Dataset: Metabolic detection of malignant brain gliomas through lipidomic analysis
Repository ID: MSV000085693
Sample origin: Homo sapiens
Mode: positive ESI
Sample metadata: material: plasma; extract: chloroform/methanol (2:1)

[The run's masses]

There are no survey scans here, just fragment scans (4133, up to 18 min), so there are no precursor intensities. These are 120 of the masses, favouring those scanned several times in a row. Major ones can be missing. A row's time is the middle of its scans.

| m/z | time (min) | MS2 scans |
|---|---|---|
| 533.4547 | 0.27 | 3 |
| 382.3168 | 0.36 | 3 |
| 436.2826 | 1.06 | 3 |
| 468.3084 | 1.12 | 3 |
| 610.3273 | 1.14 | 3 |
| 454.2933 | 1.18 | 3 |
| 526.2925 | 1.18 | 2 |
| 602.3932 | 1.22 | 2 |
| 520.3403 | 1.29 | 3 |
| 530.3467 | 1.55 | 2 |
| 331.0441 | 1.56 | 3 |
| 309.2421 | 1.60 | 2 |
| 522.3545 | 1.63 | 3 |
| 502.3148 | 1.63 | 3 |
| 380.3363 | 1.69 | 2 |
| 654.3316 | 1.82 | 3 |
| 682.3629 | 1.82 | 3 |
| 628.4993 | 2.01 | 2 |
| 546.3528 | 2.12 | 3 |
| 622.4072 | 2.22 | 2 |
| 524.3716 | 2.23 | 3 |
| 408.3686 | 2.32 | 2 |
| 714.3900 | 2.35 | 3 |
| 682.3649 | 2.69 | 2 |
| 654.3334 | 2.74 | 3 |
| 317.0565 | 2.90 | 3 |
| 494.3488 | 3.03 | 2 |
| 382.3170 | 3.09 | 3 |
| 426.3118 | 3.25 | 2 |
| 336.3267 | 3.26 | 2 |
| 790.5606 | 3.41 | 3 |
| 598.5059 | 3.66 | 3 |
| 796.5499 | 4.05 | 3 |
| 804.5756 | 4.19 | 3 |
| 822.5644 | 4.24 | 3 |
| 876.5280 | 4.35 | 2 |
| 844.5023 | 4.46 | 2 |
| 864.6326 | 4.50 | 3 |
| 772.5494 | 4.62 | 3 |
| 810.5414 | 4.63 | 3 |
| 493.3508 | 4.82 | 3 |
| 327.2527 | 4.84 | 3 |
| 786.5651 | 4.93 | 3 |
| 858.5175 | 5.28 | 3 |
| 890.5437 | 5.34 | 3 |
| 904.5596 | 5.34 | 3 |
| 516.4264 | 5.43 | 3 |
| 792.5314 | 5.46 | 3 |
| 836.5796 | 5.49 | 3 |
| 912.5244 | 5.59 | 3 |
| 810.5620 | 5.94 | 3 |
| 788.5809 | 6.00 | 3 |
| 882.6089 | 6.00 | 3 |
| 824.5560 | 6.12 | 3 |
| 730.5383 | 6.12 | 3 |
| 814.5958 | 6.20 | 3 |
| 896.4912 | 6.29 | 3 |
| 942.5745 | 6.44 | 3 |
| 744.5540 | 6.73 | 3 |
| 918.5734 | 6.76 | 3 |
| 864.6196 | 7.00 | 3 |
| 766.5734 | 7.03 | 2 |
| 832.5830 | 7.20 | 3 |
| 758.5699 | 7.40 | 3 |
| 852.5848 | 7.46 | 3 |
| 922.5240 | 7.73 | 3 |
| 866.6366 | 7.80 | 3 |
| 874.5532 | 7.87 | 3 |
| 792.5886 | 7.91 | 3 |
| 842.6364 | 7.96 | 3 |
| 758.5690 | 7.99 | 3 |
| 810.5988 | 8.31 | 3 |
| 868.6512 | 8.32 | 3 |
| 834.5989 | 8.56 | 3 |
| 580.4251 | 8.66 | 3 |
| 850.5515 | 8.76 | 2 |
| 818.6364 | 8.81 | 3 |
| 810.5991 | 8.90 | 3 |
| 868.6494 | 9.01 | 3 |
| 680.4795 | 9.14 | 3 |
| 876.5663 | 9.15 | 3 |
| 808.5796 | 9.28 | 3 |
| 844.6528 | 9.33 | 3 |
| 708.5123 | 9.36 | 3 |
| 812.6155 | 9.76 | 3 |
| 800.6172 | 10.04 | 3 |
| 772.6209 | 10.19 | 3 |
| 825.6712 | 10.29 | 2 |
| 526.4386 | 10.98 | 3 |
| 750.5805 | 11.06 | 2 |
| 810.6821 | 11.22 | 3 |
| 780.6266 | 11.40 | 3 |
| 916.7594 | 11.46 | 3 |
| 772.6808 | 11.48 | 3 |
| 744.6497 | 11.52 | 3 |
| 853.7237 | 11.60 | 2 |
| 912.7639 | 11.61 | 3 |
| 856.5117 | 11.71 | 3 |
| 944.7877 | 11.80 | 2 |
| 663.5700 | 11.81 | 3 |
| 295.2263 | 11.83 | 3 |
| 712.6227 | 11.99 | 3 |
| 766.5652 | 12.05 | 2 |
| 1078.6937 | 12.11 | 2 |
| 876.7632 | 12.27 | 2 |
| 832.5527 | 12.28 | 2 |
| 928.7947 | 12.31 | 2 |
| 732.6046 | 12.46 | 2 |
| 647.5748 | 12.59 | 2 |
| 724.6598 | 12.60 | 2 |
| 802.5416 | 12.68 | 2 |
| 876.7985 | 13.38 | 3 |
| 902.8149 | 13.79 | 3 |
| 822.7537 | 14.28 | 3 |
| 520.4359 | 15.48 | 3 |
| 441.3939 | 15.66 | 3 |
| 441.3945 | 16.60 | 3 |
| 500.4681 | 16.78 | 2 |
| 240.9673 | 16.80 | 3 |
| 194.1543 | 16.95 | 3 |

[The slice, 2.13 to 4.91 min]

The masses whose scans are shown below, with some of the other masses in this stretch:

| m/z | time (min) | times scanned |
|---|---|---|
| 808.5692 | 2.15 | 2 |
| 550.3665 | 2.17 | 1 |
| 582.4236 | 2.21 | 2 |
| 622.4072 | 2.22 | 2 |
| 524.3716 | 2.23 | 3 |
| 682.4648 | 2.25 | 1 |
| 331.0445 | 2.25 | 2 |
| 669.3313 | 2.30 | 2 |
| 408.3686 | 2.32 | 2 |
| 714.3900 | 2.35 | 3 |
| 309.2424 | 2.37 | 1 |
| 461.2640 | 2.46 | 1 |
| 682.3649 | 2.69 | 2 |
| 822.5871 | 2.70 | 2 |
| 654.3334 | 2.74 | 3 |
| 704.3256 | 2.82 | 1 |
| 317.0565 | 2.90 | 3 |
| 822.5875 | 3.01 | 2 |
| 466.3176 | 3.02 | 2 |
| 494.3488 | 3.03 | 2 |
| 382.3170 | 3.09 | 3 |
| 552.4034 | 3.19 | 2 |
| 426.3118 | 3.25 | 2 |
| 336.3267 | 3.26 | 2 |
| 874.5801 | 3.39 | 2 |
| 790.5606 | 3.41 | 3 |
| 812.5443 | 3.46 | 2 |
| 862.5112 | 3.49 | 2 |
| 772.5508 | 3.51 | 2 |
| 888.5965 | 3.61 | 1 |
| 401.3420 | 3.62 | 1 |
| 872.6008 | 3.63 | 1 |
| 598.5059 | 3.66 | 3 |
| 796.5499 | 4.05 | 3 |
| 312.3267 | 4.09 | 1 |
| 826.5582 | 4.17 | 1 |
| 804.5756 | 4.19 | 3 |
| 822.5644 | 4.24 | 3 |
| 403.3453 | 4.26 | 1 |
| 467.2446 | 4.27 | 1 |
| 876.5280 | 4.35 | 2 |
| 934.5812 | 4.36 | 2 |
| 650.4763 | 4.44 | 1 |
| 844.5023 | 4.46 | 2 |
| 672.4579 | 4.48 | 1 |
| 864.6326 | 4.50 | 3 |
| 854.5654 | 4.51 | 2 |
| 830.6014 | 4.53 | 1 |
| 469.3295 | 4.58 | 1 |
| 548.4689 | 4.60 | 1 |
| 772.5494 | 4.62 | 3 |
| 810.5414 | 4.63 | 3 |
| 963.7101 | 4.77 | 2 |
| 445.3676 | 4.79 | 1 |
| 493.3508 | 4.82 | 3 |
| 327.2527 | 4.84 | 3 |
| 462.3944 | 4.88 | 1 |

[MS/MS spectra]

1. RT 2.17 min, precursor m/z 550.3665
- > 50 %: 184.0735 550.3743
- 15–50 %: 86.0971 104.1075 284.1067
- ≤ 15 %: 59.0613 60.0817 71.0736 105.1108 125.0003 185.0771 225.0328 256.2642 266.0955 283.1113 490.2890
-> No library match. No confident formula. Fragments with one fitting formula: 104.1075 C5H14NO+, 86.0971 C5H12N+, 60.0817 C3H10N+, 59.0613 C2H7N2+.

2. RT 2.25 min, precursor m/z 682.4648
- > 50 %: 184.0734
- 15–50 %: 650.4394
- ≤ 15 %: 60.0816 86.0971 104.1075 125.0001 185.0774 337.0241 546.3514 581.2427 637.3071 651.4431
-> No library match. No confident formula. Mass differences fit CH4O to 650.4394. Fragments with one fitting formula: 104.1075 C5H14NO+, 86.0971 C5H12N+.

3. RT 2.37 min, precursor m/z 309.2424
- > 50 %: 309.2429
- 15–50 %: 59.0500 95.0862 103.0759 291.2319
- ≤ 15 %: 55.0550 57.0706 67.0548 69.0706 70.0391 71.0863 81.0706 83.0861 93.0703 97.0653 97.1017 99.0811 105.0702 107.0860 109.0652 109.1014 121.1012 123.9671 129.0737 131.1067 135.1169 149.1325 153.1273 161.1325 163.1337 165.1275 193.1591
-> Ion formula C19H33O3+; adduct and structure open. Estimated probability 0.98.
Annotated peaks: 57.0706 C4H9+; 59.0500 C3H7O+; 67.0548 C5H7+; 69.0706 C5H9+; 71.0863 C5H11+; 81.0706 C6H9+; 83.0861 C6H11+; 93.0703 C7H9+; 95.0862 C7H11+; 97.0653 C6H9O+; 97.1017 C7H13+; 99.0811 C6H11O+; 103.0759 C5H11O2+; 105.0702 C8H9+; 107.0860 C8H11+; 109.0652 C7H9O+; 109.1014 C8H13+; 131.1067 C7H15O2+; 135.1169 C10H15+; 149.1325 C11H17+; 153.1273 C10H17O+; 161.1325 C12H17+; 163.1337 C8H19O3+; 165.1275 C11H17O+; 193.1591 C13H21O+; 291.2319 C19H31O2+ (H2O lost); 309.2429 precursor

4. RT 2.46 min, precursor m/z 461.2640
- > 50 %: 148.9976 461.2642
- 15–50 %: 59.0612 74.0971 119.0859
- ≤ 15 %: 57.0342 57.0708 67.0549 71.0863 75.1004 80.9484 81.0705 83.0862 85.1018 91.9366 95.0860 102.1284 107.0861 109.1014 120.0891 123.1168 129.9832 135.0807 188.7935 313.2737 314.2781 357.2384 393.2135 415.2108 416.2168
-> [M+Na]+ of C21H43O7P; a weak lead is CCCCCCCCCCCCCCCC(=O)OCC(O)COP(=O)(OC)OC or something close to it. Estimated probability 0.51.
Candidates for C21H43O7P [M+Na]+, with the chance of each: CCCCCCCCCCCCCCCC(=O)OCC(O)COP(=O)(OC)OC (0.41); CCCCCCCCCCCCCCCC(=O)OCC(O)COP(=O)(O)OCC (0.17); none of these (0.42)
Annotated peaks: 57.0708 C4H9+; 67.0549 C5H7+; 71.0863 C5H11+; 81.0705 C6H9+; 83.0862 C6H11+; 85.1018 C6H13+; 95.0860 C7H11+; 107.0861 C8H11+; 109.1014 C8H13+; 119.0859 C9H11+; 135.0807 C9H11O+; 148.9976 C2H7NaO4P+; 313.2737 C19H37O3+; 461.2642 precursor

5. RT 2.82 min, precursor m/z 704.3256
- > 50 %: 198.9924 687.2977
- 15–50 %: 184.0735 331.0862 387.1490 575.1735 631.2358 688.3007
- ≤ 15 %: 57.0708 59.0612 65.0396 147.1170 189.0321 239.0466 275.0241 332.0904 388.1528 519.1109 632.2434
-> The ion is best explained as C38H44F2N5O6+.
Annotated peaks: 57.0708 C4H9+; 59.0612 C2H7N2+; 147.1170 C11H15+; 519.1109 C26H17F2N4O6+; 575.1735 C30H25F2N4O6+; 631.2358 C34H33F2N4O6+ (C4H11N lost); 687.2977 C38H41F2N4O6+ (NH3 lost)

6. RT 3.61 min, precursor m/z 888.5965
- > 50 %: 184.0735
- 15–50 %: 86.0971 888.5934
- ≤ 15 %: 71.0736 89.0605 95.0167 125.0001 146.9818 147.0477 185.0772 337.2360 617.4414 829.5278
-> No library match. No confident formula. Fragments with one fitting formula: 89.0605 C4H9O2+, 86.0971 C5H12N+.

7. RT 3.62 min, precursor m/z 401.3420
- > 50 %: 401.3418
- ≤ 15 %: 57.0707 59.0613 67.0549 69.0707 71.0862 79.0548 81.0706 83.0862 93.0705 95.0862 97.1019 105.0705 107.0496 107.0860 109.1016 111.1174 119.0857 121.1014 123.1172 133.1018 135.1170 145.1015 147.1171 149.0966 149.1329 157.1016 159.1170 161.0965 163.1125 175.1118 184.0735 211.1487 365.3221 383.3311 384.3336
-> Ion formula C27H45O2+; adduct and structure open. Estimated probability 1.00. Likely class: Steroids and steroid derivatives.
Annotated peaks: 57.0707 C4H9+; 67.0549 C5H7+; 69.0707 C5H9+; 71.0862 C5H11+; 79.0548 C6H7+; 81.0706 C6H9+; 83.0862 C6H11+; 93.0705 C7H9+; 95.0862 C7H11+; 97.1019 C7H13+; 105.0705 C8H9+; 107.0496 C7H7O+; 107.0860 C8H11+; 109.1016 C8H13+; 111.1174 C8H15+; 119.0857 C9H11+; 121.1014 C9H13+; 123.1172 C9H15+; 133.1018 C10H13+; 135.1170 C10H15+; 145.1015 C11H13+; 147.1171 C11H15+; 149.0966 C10H13O+; 149.1329 C11H17+; 157.1016 C12H13+; 159.1170 C12H15+; 161.0965 C11H13O+; 163.1125 C11H15O+; 175.1118 C12H15O+; 211.1487 C16H19+; 365.3221 C27H41+ (2 H2O lost); 383.3311 C27H43O+ (H2O lost); 401.3418 precursor

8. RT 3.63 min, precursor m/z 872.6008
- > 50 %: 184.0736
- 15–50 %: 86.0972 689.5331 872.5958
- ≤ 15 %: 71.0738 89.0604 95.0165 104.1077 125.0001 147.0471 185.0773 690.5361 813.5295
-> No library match. No confident formula. Fragments with one fitting formula: 89.0604 C4H9O2+, 86.0972 C5H12N+.

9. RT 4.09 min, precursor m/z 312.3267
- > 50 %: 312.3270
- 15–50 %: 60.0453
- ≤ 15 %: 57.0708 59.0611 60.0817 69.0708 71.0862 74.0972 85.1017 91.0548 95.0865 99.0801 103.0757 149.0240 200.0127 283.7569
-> [M+H]+ of C20H41NO; a weak lead is N-octadecylacetamide, CCCCCCCCCCCCCCCCCCNC(C)=O or something close to it. Estimated probability 0.67.
Annotated peaks: 57.0708 C4H9+; 60.0453 C2H6NO+; 60.0817 C3H10N+; 71.0862 C5H11+; 95.0865 C7H11+; 312.3270 precursor

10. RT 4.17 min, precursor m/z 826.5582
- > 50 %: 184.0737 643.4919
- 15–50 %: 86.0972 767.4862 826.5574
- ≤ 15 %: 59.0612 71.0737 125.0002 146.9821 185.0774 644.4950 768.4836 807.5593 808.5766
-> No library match. No confident formula. Mass differences fit C3H9N to 767.4862. Fragments with one fitting formula: 86.0972 C5H12N+.

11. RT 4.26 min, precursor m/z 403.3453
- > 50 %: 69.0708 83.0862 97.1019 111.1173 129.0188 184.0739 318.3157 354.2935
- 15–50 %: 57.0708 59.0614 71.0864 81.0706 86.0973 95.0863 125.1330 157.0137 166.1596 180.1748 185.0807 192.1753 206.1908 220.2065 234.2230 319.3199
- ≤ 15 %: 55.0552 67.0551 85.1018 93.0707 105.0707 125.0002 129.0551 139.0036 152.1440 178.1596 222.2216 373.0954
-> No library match. No confident formula. Fragments with one fitting formula: 166.1596 C11H20N+, 152.1440 C10H18N+, 125.1330 C9H17+, 111.1173 C8H15+, 105.0707 C8H9+, 97.1019 C7H13+, 95.0863 C7H11+, 93.0707 C7H9+, 86.0973 C5H12N+, 85.1018 C6H13+, 83.0862 C6H11+, 81.0706 C6H9+, 71.0864 C5H11+, 69.0708 C5H9+, 67.0551 C5H7+, 59.0614 C2H7N2+, 57.0708 C4H9+, 55.0552 C4H7+.

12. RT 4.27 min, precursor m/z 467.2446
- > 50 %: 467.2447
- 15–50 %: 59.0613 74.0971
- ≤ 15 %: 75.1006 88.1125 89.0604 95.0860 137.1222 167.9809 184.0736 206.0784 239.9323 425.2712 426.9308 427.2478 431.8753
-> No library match. No confident formula. Fragments with one fitting formula: 95.0860 C7H11+, 89.0604 C4H9O2+, 88.1125 C5H14N+, 74.0971 C4H12N+, 59.0613 C2H7N2+.

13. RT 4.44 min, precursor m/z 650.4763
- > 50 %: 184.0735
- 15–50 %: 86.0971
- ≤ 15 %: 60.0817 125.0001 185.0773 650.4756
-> Level 3: PC 26:0 | C34H68NO8P | [M+H]+.
Annotated peaks: 86.0971 C5H12N+; 125.0001 C2H6O4P+; 650.4756 precursor

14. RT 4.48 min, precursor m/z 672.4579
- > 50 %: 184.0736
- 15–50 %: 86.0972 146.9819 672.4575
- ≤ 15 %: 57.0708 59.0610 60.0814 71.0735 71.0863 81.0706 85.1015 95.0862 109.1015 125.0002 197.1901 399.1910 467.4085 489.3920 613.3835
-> Elutes with scan 13, and together they fit one molecule, C34H68NO8P, as [M+H]+ there and [M+Na]+ here. So this ion is probably C34H68NNaO8P+.
Annotated peaks: 57.0708 C4H9+; 71.0863 C5H11+; 86.0972 C5H12N+; 95.0862 C7H11+; 146.9819 C2H5NaO4P+; 489.3920 C29H54NaO4+; 613.3835 C31H59NaO8P+ (C3H9N lost); 672.4575 precursor

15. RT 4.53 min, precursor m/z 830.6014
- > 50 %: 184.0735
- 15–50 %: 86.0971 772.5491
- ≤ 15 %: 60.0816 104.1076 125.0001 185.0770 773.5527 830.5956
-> Tentative composition C49H85NO7P+. Estimated probability 0.49.
Annotated peaks: 86.0971 C5H12N+; 125.0001 C2H6O4P+

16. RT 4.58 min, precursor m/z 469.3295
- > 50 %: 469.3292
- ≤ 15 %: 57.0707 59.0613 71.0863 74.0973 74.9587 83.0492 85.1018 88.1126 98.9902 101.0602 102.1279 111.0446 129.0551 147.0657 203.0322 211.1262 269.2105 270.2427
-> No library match. Formula candidates: C22H49N2O6S+ 0.09. Fragments with one fitting formula: 102.1279 C6H16N+, 88.1126 C5H14N+, 85.1018 C6H13+, 74.0973 C4H12N+, 71.0863 C5H11+, 59.0613 C2H7N2+, 57.0707 C4H9+.

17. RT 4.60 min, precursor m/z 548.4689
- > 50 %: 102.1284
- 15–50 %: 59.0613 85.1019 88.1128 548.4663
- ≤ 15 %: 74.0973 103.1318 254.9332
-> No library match. No confident formula. Fragments with one fitting formula: 102.1284 C6H16N+, 88.1128 C5H14N+, 85.1019 C6H13+, 74.0973 C4H12N+, 59.0613 C2H7N2+.

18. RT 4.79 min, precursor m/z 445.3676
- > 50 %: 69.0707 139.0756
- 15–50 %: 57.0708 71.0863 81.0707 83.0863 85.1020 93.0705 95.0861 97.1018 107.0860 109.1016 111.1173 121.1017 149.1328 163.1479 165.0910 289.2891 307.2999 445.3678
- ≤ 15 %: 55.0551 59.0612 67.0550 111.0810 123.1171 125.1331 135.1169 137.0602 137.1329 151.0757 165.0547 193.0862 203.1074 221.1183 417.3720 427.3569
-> Ion formula C29H49O3+; adduct and structure open. Estimated probability 0.98.
Annotated peaks: 55.0551 C4H7+; 57.0708 C4H9+; 67.0550 C5H7+; 69.0707 C5H9+; 71.0863 C5H11+; 81.0707 C6H9+; 83.0863 C6H11+; 85.1020 C6H13+; 93.0705 C7H9+; 95.0861 C7H11+; 97.1018 C7H13+; 107.0860 C8H11+; 109.1016 C8H13+; 111.0810 C7H11O+; 111.1173 C8H15+; 121.1017 C9H13+; 123.1171 C9H15+; 125.1331 C9H17+; 135.1169 C10H15+; 137.0602 C8H9O2+; 137.1329 C10H17+; 139.0756 C8H11O2+; 149.1328 C11H17+; 151.0757 C9H11O2+; 163.1479 C12H19+; 165.0547 C9H9O3+; 165.0910 C10H13O2+; 193.0862 C11H13O3+; 203.1074 C13H15O2+; 221.1183 C13H17O3+; 289.2891 C21H37+; 307.2999 C21H39O+; 417.3720 C28H49O2+ (CO lost); 427.3569 C29H47O2+ (H2O lost); 445.3678 precursor

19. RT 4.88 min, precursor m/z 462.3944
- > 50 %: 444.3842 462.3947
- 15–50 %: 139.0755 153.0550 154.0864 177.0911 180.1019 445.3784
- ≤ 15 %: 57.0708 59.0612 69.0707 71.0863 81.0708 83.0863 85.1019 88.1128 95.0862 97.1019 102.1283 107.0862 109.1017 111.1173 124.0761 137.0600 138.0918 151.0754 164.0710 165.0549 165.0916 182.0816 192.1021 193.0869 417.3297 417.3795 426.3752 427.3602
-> Ion formula C29H52NO3+; adduct and structure open. Estimated probability 0.92.
Annotated peaks: 57.0708 C4H9+; 69.0707 C5H9+; 71.0863 C5H11+; 81.0708 C6H9+; 83.0863 C6H11+; 85.1019 C6H13+; 88.1128 C5H14N+; 95.0862 C7H11+; 97.1019 C7H13+; 102.1283 C6H16N+; 109.1017 C8H13+; 111.1173 C8H15+; 124.0761 C7H10NO+; 137.0600 C8H9O2+; 138.0918 C8H12NO+; 139.0755 C8H11O2+; 151.0754 C9H11O2+; 153.0550 C8H9O3+; 154.0864 C8H12NO2+; 164.0710 C9H10NO2+; 165.0549 C9H9O3+; 165.0916 C10H13O2+; 177.0911 C11H13O2+; 180.1019 C10H14NO2+; 182.0816 C9H12NO3+; 192.1021 C11H14NO2+; 193.0869 C11H13O3+; 426.3752 C29H48NO+ (2 H2O lost); 427.3602 C29H47O2+ (H2O + NH3 lost); 444.3842 C29H50NO2+ (H2O lost); 462.3947 precursor

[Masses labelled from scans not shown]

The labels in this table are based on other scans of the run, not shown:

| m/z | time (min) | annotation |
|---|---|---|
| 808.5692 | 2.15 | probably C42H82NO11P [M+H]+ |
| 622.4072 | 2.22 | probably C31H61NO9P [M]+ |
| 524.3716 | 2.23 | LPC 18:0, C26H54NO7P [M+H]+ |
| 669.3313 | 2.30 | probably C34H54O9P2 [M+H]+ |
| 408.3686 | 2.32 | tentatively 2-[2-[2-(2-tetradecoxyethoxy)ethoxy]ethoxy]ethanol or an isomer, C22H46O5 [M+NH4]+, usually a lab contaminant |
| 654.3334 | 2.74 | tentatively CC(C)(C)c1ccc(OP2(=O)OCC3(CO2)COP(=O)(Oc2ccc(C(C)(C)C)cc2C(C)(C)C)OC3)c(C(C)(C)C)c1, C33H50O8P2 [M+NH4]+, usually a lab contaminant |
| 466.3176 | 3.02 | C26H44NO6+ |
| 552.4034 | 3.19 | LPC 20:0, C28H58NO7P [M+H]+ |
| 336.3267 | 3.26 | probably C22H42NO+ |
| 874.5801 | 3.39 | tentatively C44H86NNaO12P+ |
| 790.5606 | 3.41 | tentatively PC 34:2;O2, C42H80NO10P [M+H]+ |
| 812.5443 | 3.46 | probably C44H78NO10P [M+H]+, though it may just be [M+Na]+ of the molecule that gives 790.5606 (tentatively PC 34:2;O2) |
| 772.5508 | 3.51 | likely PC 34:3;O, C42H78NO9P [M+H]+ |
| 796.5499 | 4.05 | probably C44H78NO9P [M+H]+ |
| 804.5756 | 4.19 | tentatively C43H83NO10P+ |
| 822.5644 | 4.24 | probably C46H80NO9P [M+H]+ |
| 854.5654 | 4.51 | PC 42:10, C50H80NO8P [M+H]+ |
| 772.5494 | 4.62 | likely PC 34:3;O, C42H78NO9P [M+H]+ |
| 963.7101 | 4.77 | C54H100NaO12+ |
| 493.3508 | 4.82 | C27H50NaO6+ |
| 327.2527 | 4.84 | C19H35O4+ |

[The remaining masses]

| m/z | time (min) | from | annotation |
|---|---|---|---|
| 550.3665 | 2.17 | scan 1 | no label |
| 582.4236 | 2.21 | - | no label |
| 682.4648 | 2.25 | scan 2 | no label |
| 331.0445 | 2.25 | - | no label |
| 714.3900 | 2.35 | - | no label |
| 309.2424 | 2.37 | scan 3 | C19H33O3+ |
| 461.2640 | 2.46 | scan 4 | tentatively CCCCCCCCCCCCCCCC(=O)OCC(O)COP(=O)(OC)OC or an isomer, C21H43O7P [M+Na]+ |
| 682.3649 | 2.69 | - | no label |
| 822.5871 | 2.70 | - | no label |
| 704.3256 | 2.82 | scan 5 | C38H44F2N5O6+ |
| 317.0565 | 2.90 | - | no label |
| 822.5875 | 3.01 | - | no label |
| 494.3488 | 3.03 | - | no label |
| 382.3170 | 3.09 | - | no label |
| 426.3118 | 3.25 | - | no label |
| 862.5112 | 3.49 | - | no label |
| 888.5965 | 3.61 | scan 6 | no label |
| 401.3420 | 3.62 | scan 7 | C27H45O2+ |
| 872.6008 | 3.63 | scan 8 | no label |
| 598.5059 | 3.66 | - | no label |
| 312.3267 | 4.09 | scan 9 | tentatively N-octadecylacetamide or an isomer, C20H41NO [M+H]+ |
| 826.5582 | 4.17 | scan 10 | no label |
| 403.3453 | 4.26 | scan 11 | no label |
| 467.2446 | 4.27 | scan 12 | no label |
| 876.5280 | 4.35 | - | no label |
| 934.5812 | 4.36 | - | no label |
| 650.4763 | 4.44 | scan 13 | PC 26:0, C34H68NO8P [M+H]+ |
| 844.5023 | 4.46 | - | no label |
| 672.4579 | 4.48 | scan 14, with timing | probably [M+Na]+ of the molecule that gives 650.4763 (PC 26:0) |
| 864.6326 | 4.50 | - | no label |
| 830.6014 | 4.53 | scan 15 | tentatively C49H85NO7P+ |
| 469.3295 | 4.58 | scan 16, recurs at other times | no label (perhaps background, or a peak's tail) |
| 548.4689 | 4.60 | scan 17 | no label |
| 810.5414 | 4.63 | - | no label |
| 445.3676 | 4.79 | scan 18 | C29H49O3+ |
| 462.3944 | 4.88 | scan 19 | C29H52NO3+ |

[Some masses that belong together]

- At 4.44 min, 2 masses probably come from one molecule, PC 26:0 (C34H68NO8P): 650.4763 [M+H]+ and 672.4579 [M+Na]+.